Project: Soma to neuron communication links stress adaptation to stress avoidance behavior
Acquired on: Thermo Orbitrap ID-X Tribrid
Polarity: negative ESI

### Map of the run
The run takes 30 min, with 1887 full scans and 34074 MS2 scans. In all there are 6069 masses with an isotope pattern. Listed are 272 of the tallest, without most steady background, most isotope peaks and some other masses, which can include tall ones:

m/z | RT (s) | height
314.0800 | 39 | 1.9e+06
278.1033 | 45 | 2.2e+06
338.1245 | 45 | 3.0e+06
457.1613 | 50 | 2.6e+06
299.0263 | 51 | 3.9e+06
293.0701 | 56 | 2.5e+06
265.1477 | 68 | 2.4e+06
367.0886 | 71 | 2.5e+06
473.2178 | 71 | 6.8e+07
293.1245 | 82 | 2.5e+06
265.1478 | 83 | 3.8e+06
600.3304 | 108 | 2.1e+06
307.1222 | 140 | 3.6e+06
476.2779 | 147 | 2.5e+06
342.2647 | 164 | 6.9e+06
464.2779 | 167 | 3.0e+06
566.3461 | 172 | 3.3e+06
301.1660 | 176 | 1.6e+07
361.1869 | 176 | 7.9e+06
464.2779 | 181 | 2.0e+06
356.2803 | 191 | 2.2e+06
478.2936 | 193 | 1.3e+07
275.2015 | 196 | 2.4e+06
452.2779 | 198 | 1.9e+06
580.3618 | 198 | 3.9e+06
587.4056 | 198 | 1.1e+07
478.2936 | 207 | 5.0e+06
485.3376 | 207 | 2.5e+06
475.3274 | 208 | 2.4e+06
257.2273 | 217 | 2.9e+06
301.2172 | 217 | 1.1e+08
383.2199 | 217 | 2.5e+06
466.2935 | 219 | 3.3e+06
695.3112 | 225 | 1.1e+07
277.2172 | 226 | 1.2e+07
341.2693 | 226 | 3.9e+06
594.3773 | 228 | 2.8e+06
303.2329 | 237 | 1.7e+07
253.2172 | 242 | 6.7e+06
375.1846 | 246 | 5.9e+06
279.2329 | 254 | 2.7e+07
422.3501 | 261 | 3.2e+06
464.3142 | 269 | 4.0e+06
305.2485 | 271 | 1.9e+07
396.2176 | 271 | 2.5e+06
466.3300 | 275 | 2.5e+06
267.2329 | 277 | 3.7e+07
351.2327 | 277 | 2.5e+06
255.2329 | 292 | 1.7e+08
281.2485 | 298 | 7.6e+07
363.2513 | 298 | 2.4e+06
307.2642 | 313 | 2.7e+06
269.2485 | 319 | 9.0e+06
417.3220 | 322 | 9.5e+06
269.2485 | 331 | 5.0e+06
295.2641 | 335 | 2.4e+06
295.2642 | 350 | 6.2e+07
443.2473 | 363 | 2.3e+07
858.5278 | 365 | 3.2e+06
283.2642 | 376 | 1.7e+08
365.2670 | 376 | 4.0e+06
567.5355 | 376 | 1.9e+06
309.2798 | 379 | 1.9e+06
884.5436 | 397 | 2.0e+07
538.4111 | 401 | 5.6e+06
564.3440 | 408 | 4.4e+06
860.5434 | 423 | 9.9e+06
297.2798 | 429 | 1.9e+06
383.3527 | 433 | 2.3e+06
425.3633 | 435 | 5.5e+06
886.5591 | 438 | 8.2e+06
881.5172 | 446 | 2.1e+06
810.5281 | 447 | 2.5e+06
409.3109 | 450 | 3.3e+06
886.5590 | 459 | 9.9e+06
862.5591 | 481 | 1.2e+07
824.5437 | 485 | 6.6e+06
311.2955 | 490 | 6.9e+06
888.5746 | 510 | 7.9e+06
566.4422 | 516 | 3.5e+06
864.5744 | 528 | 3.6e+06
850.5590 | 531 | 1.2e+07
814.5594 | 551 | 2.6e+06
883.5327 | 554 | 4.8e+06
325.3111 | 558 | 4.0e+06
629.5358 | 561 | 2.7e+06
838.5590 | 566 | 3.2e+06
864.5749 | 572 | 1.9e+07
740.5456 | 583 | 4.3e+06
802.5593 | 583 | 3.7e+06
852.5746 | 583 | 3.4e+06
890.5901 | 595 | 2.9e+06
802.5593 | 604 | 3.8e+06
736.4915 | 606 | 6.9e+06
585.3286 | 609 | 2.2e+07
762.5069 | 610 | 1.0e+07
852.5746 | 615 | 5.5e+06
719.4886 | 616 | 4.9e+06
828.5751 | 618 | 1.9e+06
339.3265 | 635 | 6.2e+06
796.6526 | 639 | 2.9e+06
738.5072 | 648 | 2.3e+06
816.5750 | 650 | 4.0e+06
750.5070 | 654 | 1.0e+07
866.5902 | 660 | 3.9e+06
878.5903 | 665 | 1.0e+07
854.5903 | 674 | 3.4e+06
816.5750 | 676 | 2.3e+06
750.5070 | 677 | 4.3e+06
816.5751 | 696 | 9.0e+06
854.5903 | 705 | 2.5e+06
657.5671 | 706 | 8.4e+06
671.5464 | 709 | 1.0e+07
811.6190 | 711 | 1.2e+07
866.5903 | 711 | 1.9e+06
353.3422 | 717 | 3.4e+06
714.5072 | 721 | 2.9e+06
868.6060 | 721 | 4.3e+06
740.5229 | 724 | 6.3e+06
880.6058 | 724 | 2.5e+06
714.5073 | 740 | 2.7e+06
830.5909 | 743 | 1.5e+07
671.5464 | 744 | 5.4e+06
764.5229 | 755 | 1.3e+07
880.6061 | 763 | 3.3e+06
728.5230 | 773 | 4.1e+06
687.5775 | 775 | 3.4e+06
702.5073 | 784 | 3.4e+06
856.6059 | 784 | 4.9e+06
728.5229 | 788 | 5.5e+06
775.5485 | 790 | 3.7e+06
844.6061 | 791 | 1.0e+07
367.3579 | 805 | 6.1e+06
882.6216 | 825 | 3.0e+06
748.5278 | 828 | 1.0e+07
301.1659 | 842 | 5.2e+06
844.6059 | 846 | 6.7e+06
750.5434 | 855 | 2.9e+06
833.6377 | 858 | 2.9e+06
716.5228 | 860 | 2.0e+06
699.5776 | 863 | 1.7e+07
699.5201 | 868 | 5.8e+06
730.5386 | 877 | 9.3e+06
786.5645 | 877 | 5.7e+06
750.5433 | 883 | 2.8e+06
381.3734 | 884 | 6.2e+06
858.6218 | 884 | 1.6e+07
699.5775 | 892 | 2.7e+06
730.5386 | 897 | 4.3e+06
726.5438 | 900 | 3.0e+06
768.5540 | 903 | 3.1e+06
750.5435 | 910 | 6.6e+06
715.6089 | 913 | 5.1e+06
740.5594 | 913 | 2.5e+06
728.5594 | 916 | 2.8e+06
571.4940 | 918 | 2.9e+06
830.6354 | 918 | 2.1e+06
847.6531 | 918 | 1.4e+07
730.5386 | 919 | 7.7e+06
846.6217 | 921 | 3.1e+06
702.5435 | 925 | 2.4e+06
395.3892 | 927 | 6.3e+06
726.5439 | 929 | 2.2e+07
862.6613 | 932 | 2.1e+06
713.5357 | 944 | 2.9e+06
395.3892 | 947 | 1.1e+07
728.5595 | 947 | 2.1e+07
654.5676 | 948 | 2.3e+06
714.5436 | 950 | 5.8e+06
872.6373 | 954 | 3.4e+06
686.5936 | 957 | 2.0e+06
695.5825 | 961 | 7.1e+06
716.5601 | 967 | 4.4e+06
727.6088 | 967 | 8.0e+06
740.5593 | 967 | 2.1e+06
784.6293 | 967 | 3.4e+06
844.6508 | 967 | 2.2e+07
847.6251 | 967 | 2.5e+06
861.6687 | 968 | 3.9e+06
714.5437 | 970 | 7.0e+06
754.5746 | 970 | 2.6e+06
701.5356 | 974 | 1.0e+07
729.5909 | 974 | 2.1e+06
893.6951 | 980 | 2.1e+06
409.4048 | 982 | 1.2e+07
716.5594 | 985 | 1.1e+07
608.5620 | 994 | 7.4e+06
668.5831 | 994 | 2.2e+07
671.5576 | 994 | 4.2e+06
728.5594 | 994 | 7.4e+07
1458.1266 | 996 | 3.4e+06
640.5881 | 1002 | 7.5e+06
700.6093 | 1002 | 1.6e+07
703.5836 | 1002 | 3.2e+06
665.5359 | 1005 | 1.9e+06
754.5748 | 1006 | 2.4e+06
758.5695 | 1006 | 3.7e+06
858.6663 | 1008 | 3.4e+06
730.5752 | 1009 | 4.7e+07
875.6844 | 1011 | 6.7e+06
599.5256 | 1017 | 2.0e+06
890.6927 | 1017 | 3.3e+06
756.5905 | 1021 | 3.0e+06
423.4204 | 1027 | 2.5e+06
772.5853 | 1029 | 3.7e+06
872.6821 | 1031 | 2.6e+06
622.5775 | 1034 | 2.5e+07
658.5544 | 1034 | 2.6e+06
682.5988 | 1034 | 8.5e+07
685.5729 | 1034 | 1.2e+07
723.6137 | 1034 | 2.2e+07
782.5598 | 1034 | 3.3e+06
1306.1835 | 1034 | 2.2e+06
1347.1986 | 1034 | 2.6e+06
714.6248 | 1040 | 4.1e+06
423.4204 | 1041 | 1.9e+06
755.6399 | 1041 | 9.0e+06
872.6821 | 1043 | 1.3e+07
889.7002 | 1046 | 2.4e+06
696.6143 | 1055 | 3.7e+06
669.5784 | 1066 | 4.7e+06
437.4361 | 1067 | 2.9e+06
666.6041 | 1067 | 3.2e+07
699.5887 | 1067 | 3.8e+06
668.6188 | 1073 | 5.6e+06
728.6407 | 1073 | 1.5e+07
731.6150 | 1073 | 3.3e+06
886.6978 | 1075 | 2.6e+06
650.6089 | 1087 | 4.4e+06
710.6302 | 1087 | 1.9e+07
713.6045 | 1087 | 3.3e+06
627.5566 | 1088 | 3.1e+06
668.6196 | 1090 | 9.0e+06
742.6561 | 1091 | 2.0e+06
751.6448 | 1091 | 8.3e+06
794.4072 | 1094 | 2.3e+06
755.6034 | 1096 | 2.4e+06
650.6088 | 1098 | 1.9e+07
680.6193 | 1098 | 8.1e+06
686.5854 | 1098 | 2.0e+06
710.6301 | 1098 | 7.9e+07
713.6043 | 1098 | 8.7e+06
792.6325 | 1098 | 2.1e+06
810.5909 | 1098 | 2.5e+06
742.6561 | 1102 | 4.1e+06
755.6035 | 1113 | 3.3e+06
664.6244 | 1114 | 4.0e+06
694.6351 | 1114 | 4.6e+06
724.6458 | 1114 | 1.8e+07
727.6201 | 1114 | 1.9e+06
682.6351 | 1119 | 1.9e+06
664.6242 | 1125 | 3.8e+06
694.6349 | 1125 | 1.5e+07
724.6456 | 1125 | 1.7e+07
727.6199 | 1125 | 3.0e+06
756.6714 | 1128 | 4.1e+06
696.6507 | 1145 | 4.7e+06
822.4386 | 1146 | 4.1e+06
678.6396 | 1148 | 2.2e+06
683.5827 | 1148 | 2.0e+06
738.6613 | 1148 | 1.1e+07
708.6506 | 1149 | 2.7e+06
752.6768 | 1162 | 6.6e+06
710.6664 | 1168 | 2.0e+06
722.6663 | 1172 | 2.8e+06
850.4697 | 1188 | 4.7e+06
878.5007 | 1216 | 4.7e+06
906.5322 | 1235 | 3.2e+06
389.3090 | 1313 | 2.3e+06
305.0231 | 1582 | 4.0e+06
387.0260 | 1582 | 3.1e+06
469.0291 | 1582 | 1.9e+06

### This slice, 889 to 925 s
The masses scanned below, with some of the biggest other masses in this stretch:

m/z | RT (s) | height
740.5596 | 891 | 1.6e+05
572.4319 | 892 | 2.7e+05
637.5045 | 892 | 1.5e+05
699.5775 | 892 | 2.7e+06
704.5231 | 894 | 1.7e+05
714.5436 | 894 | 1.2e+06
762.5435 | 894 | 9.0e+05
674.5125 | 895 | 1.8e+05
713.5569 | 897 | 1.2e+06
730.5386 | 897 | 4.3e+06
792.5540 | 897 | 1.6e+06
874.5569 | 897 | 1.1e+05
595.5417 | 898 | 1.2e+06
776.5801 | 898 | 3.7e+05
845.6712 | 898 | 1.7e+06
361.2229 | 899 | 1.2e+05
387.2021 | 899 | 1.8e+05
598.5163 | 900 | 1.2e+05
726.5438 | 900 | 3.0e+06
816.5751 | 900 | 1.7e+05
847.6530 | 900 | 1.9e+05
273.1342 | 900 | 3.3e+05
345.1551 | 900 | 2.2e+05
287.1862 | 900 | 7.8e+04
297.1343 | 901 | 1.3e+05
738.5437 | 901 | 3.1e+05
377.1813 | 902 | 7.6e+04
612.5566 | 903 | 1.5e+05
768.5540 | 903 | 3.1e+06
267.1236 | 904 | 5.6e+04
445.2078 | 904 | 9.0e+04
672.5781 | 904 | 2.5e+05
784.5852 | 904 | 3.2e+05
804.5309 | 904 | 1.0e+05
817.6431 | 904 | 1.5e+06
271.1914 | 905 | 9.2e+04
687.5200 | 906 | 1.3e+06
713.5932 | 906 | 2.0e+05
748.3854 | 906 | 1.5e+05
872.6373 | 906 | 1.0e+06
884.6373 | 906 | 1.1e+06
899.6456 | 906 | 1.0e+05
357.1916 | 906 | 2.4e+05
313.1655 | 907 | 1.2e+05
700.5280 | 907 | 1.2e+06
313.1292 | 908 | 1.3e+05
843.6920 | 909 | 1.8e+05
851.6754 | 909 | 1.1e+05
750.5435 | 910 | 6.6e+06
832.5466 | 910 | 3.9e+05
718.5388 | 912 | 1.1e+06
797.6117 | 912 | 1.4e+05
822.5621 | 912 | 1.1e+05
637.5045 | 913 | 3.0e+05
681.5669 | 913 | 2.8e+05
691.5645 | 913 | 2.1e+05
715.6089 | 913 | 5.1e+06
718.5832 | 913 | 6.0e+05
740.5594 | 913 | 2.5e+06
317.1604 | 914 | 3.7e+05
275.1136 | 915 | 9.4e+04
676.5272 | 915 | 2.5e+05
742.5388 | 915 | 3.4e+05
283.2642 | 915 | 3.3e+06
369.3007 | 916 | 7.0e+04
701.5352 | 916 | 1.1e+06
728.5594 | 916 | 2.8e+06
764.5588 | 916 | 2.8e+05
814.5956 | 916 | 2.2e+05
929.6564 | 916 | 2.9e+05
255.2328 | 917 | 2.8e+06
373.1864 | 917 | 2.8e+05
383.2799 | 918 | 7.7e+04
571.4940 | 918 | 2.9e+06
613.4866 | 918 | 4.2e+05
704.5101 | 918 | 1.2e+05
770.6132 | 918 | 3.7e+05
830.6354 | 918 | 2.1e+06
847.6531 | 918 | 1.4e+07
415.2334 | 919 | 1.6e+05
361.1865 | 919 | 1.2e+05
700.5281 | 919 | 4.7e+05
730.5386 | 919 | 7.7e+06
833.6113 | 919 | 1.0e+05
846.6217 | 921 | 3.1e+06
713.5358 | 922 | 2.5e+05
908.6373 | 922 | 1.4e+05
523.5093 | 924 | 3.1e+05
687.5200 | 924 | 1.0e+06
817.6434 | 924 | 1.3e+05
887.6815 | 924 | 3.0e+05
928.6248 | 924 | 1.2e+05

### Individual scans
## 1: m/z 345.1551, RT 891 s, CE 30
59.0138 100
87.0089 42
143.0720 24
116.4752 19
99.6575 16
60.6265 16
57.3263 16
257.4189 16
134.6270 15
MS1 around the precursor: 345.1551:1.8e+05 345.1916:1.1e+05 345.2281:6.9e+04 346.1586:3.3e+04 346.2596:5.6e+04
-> The ion is C16H25O8-. Estimated probability 0.97. The spectrum may be mixed.
Peak assignments: 59.0138 = C2H3O2-; 87.0089 = C3H3O3-; 143.0720 = C7H11O3-

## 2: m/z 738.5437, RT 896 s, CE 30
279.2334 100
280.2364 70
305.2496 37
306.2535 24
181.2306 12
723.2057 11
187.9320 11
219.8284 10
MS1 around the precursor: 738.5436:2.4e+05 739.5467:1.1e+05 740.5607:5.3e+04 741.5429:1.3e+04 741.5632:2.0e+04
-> C42H77NO7P-; most likely C42H78NO7P as [M-H]-. No structure assigned.

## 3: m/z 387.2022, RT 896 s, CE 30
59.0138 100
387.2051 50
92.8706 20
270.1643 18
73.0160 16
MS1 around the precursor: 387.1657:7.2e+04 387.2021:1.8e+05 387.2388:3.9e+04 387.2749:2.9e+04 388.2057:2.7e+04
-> Ion formula probably C19H31O8-. Estimated probability 0.69.
Peak assignments: 59.0138 = C2H3O2-; 387.2051 = precursor

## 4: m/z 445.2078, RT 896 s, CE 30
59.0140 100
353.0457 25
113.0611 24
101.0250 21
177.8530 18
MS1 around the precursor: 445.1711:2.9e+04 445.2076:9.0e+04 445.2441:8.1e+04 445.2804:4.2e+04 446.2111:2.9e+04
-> Ion formula probably C21H33O10-. This scan alone may not settle the call. Estimated probability 0.84. The spectrum may be mixed.
Peak assignments: 59.0140 = C2H3O2-; 101.0250 = C4H5O3-; 113.0611 = C6H9O2-

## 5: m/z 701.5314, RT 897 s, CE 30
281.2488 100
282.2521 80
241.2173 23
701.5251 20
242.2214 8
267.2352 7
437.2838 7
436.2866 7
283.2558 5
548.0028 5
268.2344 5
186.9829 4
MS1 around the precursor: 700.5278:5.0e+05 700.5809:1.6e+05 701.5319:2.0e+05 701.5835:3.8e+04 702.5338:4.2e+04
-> [M-H]- of PE O-34:2, C39H76NO7P. What was isolated is the M+1 isotope of that ion. Estimated probability 0.91.

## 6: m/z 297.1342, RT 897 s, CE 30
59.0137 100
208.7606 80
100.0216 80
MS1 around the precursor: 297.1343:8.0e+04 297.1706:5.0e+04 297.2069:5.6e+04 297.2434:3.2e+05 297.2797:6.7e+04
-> Ion formula probably C15H21O6-. This scan alone may not settle the call. The spectrum may be mixed.

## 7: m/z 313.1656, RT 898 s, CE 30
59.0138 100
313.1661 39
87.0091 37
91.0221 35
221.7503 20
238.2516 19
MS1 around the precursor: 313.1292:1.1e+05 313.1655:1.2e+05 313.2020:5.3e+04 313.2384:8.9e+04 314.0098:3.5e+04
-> Ion formula probably C16H25O6-. Estimated probability 0.82. The spectrum may be mixed.
Peak assignments: 59.0138 = C2H3O2-; 87.0091 = C3H3O3-; 313.1661 = precursor

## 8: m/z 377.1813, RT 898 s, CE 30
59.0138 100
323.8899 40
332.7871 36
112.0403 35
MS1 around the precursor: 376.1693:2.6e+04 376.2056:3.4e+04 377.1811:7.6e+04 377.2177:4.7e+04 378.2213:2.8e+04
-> Ion formula probably C17H29O9-. Some main peaks are unassigned, so the spectrum may be mixed.

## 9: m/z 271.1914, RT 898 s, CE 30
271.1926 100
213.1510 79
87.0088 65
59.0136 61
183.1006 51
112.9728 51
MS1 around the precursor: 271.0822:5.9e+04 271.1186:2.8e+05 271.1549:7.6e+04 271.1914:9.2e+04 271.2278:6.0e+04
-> Ion formula probably C15H27O4-. The spectrum may be mixed.

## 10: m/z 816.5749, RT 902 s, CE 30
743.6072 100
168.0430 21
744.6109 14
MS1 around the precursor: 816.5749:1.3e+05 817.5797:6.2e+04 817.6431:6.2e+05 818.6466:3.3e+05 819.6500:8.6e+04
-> The ion is C44H83NO10P-. This scan alone may not settle the call.

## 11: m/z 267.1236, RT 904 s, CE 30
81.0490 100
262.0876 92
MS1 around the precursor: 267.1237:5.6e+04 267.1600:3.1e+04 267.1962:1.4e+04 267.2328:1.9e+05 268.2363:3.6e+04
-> Ion formula probably C14H19O5-. Another ion of the same compound would help confirm this. The spectrum may be mixed.

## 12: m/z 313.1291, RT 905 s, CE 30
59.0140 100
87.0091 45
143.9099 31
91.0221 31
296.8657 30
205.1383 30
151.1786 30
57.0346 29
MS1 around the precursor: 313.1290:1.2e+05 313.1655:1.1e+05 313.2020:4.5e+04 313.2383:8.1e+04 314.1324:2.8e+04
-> The ion is C15H21O7-. Another ion of the same compound would help confirm this. Estimated probability 0.95.
Peak assignments: 57.0346 = C3H5O-; 59.0140 = C2H3O2-; 87.0091 = C3H3O3-

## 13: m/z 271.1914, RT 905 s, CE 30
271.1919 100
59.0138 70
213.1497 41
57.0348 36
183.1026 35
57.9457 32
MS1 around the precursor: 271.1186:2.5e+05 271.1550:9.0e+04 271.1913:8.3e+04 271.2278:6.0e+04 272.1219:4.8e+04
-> The ion is C15H27O4-. Estimated probability 0.98.
Peak assignments: 57.0348 = C3H5O-; 59.0138 = C2H3O2-; 183.1026 = C10H15O3- loss of C5H12O; 213.1497 = C12H21O3- loss of C3H6O; 271.1919 = precursor

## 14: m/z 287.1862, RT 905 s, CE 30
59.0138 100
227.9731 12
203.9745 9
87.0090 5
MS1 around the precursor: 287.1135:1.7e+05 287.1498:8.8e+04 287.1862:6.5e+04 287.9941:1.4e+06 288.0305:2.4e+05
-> The ion is C15H27O5-. Another ion of the same compound would help confirm this. Estimated probability 0.95.
Peak assignments: 59.0138 = C2H3O2-; 87.0090 = C3H3O3-

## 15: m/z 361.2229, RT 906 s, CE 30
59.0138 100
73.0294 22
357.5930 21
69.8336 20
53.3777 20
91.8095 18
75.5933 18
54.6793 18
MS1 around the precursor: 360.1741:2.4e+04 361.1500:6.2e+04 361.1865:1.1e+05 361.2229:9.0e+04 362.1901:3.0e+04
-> Ion formula probably C18H33O7-. Estimated probability 0.54. The spectrum may be mixed.
Peak assignments: 59.0138 = C2H3O2-; 73.0294 = C3H5O2-

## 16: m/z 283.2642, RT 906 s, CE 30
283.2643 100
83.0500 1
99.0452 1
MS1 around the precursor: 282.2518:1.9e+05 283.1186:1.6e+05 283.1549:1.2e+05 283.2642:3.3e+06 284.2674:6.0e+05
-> The ion is C18H35O2-. May be an in-source fragment. Estimated probability 1.00.
Peak assignments: 83.0500 = C5H7O-; 99.0452 = C5H7O2-; 283.2643 = precursor

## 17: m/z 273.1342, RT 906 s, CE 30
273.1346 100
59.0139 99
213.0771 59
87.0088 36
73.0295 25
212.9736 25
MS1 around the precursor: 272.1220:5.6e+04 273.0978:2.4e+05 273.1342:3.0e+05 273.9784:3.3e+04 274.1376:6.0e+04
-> The ion is C13H21O6-. Estimated probability 0.99.
Peak assignments: 59.0139 = C2H3O2-; 73.0295 = C3H5O2-; 87.0088 = C3H3O3-; 213.0771 = C10H13O5- loss of C3H8O; 273.1346 = precursor

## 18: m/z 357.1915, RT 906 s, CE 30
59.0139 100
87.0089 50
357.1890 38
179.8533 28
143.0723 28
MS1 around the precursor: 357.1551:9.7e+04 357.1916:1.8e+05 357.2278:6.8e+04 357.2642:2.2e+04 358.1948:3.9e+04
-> The ion is C18H29O7-. Estimated probability 0.92.
Peak assignments: 59.0139 = C2H3O2-; 87.0089 = C3H3O3-; 143.0723 = C7H11O3-; 357.1890 = precursor

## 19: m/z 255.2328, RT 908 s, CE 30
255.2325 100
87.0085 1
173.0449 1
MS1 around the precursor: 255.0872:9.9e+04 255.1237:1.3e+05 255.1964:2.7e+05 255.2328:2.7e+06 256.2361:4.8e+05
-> Ion formula probably C16H31O2-. This scan alone may not settle the call.

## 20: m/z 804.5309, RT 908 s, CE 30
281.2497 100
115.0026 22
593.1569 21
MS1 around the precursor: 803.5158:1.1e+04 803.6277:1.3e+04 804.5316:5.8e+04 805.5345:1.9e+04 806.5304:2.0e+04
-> The ion is C43H80ClNO8P-. Another ion of the same compound would help confirm this.

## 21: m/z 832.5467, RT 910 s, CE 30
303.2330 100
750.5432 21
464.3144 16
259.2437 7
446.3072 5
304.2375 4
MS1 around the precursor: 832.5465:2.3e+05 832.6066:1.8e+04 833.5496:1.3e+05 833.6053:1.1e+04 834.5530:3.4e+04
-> Ion formula probably C45H80NNaO9P-.
Peak assignments: 259.2437 = C19H31-; 303.2330 = C20H31O2-; 446.3072 = C30H40NO2-

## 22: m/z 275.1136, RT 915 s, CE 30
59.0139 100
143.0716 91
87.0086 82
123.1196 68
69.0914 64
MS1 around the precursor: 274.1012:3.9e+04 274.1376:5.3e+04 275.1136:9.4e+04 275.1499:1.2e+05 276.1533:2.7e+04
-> Ion formula probably C12H19O7-. Estimated probability 0.79. The spectrum may be mixed.
Peak assignments: 59.0139 = C2H3O2-; 87.0086 = C3H3O3-; 143.0716 = C7H11O3-

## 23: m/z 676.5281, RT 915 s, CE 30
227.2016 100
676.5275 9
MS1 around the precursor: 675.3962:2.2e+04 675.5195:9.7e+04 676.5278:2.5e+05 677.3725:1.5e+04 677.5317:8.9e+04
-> A weak lead: PC O-29:0, C37H76NO7P, [M-H]-. This scan alone may not settle the call. Estimated probability 0.67.
Peak assignments: 227.2016 = C14H27O2-; 676.5275 = precursor

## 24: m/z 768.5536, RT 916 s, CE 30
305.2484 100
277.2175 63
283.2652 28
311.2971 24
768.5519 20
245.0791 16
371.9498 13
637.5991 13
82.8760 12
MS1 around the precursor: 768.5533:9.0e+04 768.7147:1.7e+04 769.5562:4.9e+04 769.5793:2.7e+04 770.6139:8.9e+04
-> [M-H]- of PE 38:3, C43H80NO8P. Estimated probability 0.96.
Peak assignments: 245.0791 = C7H18O7P-; 277.2175 = C18H29O2-; 283.2652 = C18H35O2-; 305.2484 = C20H33O2-; 768.5519 = precursor

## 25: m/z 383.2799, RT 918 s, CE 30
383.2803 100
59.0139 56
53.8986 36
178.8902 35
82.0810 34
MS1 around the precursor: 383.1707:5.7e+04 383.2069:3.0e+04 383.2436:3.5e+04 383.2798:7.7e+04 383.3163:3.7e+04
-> Ion formula probably C22H39O5-. The spectrum may be mixed.

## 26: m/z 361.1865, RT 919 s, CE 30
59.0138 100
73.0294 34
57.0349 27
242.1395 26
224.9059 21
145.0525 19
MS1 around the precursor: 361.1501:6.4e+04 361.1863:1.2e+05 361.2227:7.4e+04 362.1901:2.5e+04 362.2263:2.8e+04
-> The ion is C17H29O8-. Estimated probability 0.99.
Peak assignments: 57.0349 = C3H5O-; 59.0138 = C2H3O2-; 73.0294 = C3H5O2-

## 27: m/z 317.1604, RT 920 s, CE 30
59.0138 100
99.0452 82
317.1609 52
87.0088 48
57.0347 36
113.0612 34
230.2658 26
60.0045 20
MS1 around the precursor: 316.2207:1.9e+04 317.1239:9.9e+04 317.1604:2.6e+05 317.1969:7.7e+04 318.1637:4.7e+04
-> The ion is C15H25O7-. Estimated probability 0.92.
Peak assignments: 57.0347 = C3H5O-; 59.0138 = C2H3O2-; 87.0088 = C3H3O3-; 99.0452 = C5H7O2-; 113.0612 = C6H9O2-; 317.1609 = precursor

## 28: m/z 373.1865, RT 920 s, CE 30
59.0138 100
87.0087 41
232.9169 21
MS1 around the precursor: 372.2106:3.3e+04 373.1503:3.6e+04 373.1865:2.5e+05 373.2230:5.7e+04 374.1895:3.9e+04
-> The ion is C18H29O8-. Estimated probability 0.91.
Peak assignments: 59.0138 = C2H3O2-; 87.0087 = C3H3O3-

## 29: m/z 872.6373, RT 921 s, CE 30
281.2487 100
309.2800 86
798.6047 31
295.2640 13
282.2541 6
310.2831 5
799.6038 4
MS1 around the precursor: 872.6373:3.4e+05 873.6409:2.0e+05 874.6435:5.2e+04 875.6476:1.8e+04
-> [M+CH3COO]- of PC 18:1_20:1, C46H88NO8P (rule-based lipid annotation).
Peak assignments: 281.2487 = C18H33O2-; 295.2640 = C19H35O2-; 309.2800 = C20H37O2-

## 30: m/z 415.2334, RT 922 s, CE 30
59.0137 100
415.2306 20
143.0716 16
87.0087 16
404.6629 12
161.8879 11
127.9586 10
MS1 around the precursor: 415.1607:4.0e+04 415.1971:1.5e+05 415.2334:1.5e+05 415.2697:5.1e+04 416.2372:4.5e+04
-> The ion is C21H35O8-. Estimated probability 0.98.
Peak assignments: 59.0137 = C2H3O2-; 87.0087 = C3H3O3-; 143.0716 = C7H11O3-; 415.2306 = precursor

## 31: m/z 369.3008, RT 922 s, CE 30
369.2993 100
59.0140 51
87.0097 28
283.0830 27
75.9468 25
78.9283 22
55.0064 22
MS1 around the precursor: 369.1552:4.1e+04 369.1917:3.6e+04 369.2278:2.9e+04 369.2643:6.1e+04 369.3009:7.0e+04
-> Ion formula probably C22H41O4-. The spectrum may be mixed.

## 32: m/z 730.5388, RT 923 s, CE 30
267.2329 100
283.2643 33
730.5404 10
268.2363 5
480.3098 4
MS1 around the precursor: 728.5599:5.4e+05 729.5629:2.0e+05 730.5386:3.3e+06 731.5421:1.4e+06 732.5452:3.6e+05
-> Level 3: PE 17:1_18:0 | C40H78NO8P | [M-H]-.
Peak assignments: 267.2329 = C17H31O2-; 283.2643 = C18H35O2-; 480.3098 = C23H47NO7P-; 730.5404 = precursor

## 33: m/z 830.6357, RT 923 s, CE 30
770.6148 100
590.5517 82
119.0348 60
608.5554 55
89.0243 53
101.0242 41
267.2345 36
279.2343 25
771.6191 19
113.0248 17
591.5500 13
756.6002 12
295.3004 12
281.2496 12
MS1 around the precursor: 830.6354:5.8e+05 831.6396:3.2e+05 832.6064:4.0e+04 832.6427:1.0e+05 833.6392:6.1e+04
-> C46H88NO11-; most likely C44H85NO9 as [M+CH3COO]-. No structure assigned. Estimated probability 0.97.
Peak assignments: 89.0243 = C3H5O3-; 101.0242 = C4H5O3-; 113.0248 = C5H5O3-; 119.0348 = C4H7O4-; 295.3004 = C20H39O-; 590.5517 = C38H72NO3-; 756.6002 = C43H82NO9- loss of C3H6O2; 770.6148 = C44H84NO9- loss of C2H4O2

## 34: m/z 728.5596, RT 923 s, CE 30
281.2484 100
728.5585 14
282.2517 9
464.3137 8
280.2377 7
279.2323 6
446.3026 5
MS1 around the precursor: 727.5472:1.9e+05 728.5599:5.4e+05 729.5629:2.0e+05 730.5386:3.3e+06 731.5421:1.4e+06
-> C41H79NO7P-; most likely C41H80NO7P as [M-H]-. No structure assigned. Estimated probability 0.98. Likely class: Glycerophospholipids.
Peak assignments: 279.2323 = C18H31O2-; 281.2484 = C18H33O2-; 464.3137 = C23H47NO6P-; 728.5585 = precursor

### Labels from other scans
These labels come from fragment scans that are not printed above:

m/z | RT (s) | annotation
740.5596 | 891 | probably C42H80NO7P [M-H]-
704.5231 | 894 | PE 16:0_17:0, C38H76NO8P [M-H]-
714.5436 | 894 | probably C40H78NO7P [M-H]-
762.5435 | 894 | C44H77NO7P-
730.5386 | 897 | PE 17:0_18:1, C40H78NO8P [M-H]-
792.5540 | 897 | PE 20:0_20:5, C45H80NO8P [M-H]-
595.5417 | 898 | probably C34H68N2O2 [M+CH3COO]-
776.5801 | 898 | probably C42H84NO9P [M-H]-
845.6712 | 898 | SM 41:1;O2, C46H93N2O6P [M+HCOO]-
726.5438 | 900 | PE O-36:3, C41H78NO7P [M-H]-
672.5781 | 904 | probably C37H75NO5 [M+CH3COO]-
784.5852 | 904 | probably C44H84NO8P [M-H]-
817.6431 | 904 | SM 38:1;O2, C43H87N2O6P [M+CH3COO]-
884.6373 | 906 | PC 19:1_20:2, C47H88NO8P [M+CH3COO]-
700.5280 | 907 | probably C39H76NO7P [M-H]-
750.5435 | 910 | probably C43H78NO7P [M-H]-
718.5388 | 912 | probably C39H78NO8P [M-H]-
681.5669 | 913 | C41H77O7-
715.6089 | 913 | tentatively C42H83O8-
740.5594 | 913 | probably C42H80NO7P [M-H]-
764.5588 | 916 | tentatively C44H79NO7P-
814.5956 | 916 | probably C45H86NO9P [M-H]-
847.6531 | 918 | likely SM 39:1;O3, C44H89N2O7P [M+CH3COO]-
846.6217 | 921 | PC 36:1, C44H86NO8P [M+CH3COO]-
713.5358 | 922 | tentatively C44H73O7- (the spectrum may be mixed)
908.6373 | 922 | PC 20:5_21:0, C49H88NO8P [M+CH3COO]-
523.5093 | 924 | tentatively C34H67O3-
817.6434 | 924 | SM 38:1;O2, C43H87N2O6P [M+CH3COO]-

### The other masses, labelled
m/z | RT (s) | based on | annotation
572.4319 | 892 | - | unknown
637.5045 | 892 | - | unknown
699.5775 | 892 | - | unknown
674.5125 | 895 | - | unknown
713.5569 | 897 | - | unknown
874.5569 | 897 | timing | probably [M-H+CH3COONa]- of the molecule that gives 792.5540 (PE 20:0_20:5)
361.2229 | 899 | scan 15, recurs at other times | tentatively C18H33O7- (the spectrum may be mixed) (perhaps background, or a peak's tail)
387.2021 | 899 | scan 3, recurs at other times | tentatively C19H31O8- (perhaps background, or a peak's tail)
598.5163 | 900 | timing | probably [M+NO3]- of the molecule that gives 595.5417 (C34H68N2O2)
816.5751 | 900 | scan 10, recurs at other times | probably C44H83NO10P- (perhaps background, or a peak's tail)
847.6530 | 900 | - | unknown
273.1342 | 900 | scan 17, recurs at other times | C13H21O6- (perhaps background, or a peak's tail)
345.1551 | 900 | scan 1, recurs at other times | C16H25O8- (the spectrum may be mixed) (perhaps background, or a peak's tail)
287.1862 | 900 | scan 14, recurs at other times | probably C15H27O5- (perhaps background, or a peak's tail)
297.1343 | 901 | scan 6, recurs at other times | tentatively C15H21O6- (the spectrum may be mixed) (perhaps background, or a peak's tail)
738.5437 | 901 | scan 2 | probably C42H78NO7P [M-H]-
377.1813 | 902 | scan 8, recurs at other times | tentatively C17H29O9- (the spectrum may be mixed) (perhaps background, or a peak's tail)
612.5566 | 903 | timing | probably [M-H]- of the molecule that gives 672.5781 (C37H75NO5)
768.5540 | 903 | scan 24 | PE 38:3, C43H80NO8P [M-H]-
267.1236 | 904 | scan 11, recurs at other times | tentatively C14H19O5- (the spectrum may be mixed) (perhaps background, or a peak's tail)
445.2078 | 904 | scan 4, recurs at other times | tentatively C21H33O10- (the spectrum may be mixed) (perhaps background, or a peak's tail)
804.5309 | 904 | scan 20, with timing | probably [M+Cl]- of the molecule that gives 768.5540 (PE 38:3)
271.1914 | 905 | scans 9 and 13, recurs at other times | tentatively C15H27O4- (the spectrum may be mixed) (perhaps background, or a peak's tail)
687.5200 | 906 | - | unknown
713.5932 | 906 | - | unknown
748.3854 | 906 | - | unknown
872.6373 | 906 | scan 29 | PC 18:1_20:1, C46H88NO8P [M+CH3COO]-
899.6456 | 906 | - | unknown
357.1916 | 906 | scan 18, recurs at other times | C18H29O7- (perhaps background, or a peak's tail)
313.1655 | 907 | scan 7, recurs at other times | tentatively C16H25O6- (the spectrum may be mixed) (perhaps background, or a peak's tail)
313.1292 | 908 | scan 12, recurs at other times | probably C15H21O7- (perhaps background, or a peak's tail)
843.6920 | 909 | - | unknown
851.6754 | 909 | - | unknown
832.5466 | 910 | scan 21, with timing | probably [M-H+CH3COONa]- of the molecule that gives 750.5435 (C43H78NO7P)
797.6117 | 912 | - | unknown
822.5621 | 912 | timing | probably [M-H+CH3COONa]- of the molecule that gives 740.5594 (C42H80NO7P)
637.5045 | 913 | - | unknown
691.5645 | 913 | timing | probably [M+Cl]- of the molecule that gives 715.6089 (tentatively C40H80O6)
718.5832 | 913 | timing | probably [M+NO3]- of the molecule that gives 715.6089 (tentatively C40H80O6)
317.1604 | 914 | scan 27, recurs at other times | C15H25O7- (perhaps background, or a peak's tail)
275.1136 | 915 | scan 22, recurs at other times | tentatively C12H19O7- (the spectrum may be mixed) (perhaps background, or a peak's tail)
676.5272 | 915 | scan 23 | tentatively PC O-29:0, C37H76NO7P [M-H]-
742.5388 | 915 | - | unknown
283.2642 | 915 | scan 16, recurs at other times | C18H35O2- (perhaps background, or a peak's tail)
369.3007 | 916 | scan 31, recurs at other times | tentatively C22H41O4- (the spectrum may be mixed) (perhaps background, or a peak's tail)
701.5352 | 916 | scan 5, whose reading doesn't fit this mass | unknown
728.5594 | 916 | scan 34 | probably C41H80NO7P [M-H]-
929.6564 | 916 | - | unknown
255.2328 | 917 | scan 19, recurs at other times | tentatively C16H31O2- (perhaps background, or a peak's tail)
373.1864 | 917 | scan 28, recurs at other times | C18H29O8- (perhaps background, or a peak's tail)
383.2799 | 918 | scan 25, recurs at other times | tentatively C22H39O5- (the spectrum may be mixed) (perhaps background, or a peak's tail)
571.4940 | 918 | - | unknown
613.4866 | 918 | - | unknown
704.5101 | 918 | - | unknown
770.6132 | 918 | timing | probably [M-H]- of the molecule that gives 830.6354 (C44H85NO9)
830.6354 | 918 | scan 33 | probably C44H85NO9 [M+CH3COO]-
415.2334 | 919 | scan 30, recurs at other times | C21H35O8- (perhaps background, or a peak's tail)
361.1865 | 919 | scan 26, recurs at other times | C17H29O8- (perhaps background, or a peak's tail)
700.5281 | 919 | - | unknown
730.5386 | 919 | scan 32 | PE 17:1_18:0, C40H78NO8P [M-H]-
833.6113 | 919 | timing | probably [M+NO3]- of the molecule that gives 830.6354 (C44H85NO9)
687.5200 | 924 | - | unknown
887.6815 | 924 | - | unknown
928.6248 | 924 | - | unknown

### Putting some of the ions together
- At 897 s, 2 masses probably come from one molecule, PE 20:0_20:5 (C45H80NO8P): 792.5540 [M-H]- and 874.5569 [M-H+CH3COONa]-.
- At 898 s, 2 masses probably come from one molecule, C34H68N2O2: 595.5417 [M+CH3COO]- and 598.5163 [M+NO3]-.
- At 903 s, 2 masses probably come from one molecule, PE 38:3 (C43H80NO8P): 768.5540 [M-H]- and 804.5309 [M+Cl]-.
- At 904 s, 2 masses probably come from one molecule, C37H75NO5: 672.5781 [M+CH3COO]- and 612.5566 [M-H]-.
- At 910 s, 2 masses probably come from one molecule, C43H78NO7P: 750.5435 [M-H]- and 832.5466 [M-H+CH3COONa]-.
- At 913 s, 2 masses probably come from one molecule, C42H80NO7P: 740.5594 [M-H]- and 822.5621 [M-H+CH3COONa]-.
- At 913 s, 3 masses probably come from one molecule, C40H80O6: 715.6089 [M+CH3COO]-, 691.5645 [M+Cl]- and 718.5832 [M+NO3]-.
- At 918 s, 3 masses probably come from one molecule, C44H85NO9: 830.6354 [M+CH3COO]-, 770.6132 [M-H]- and 833.6113 [M+NO3]-.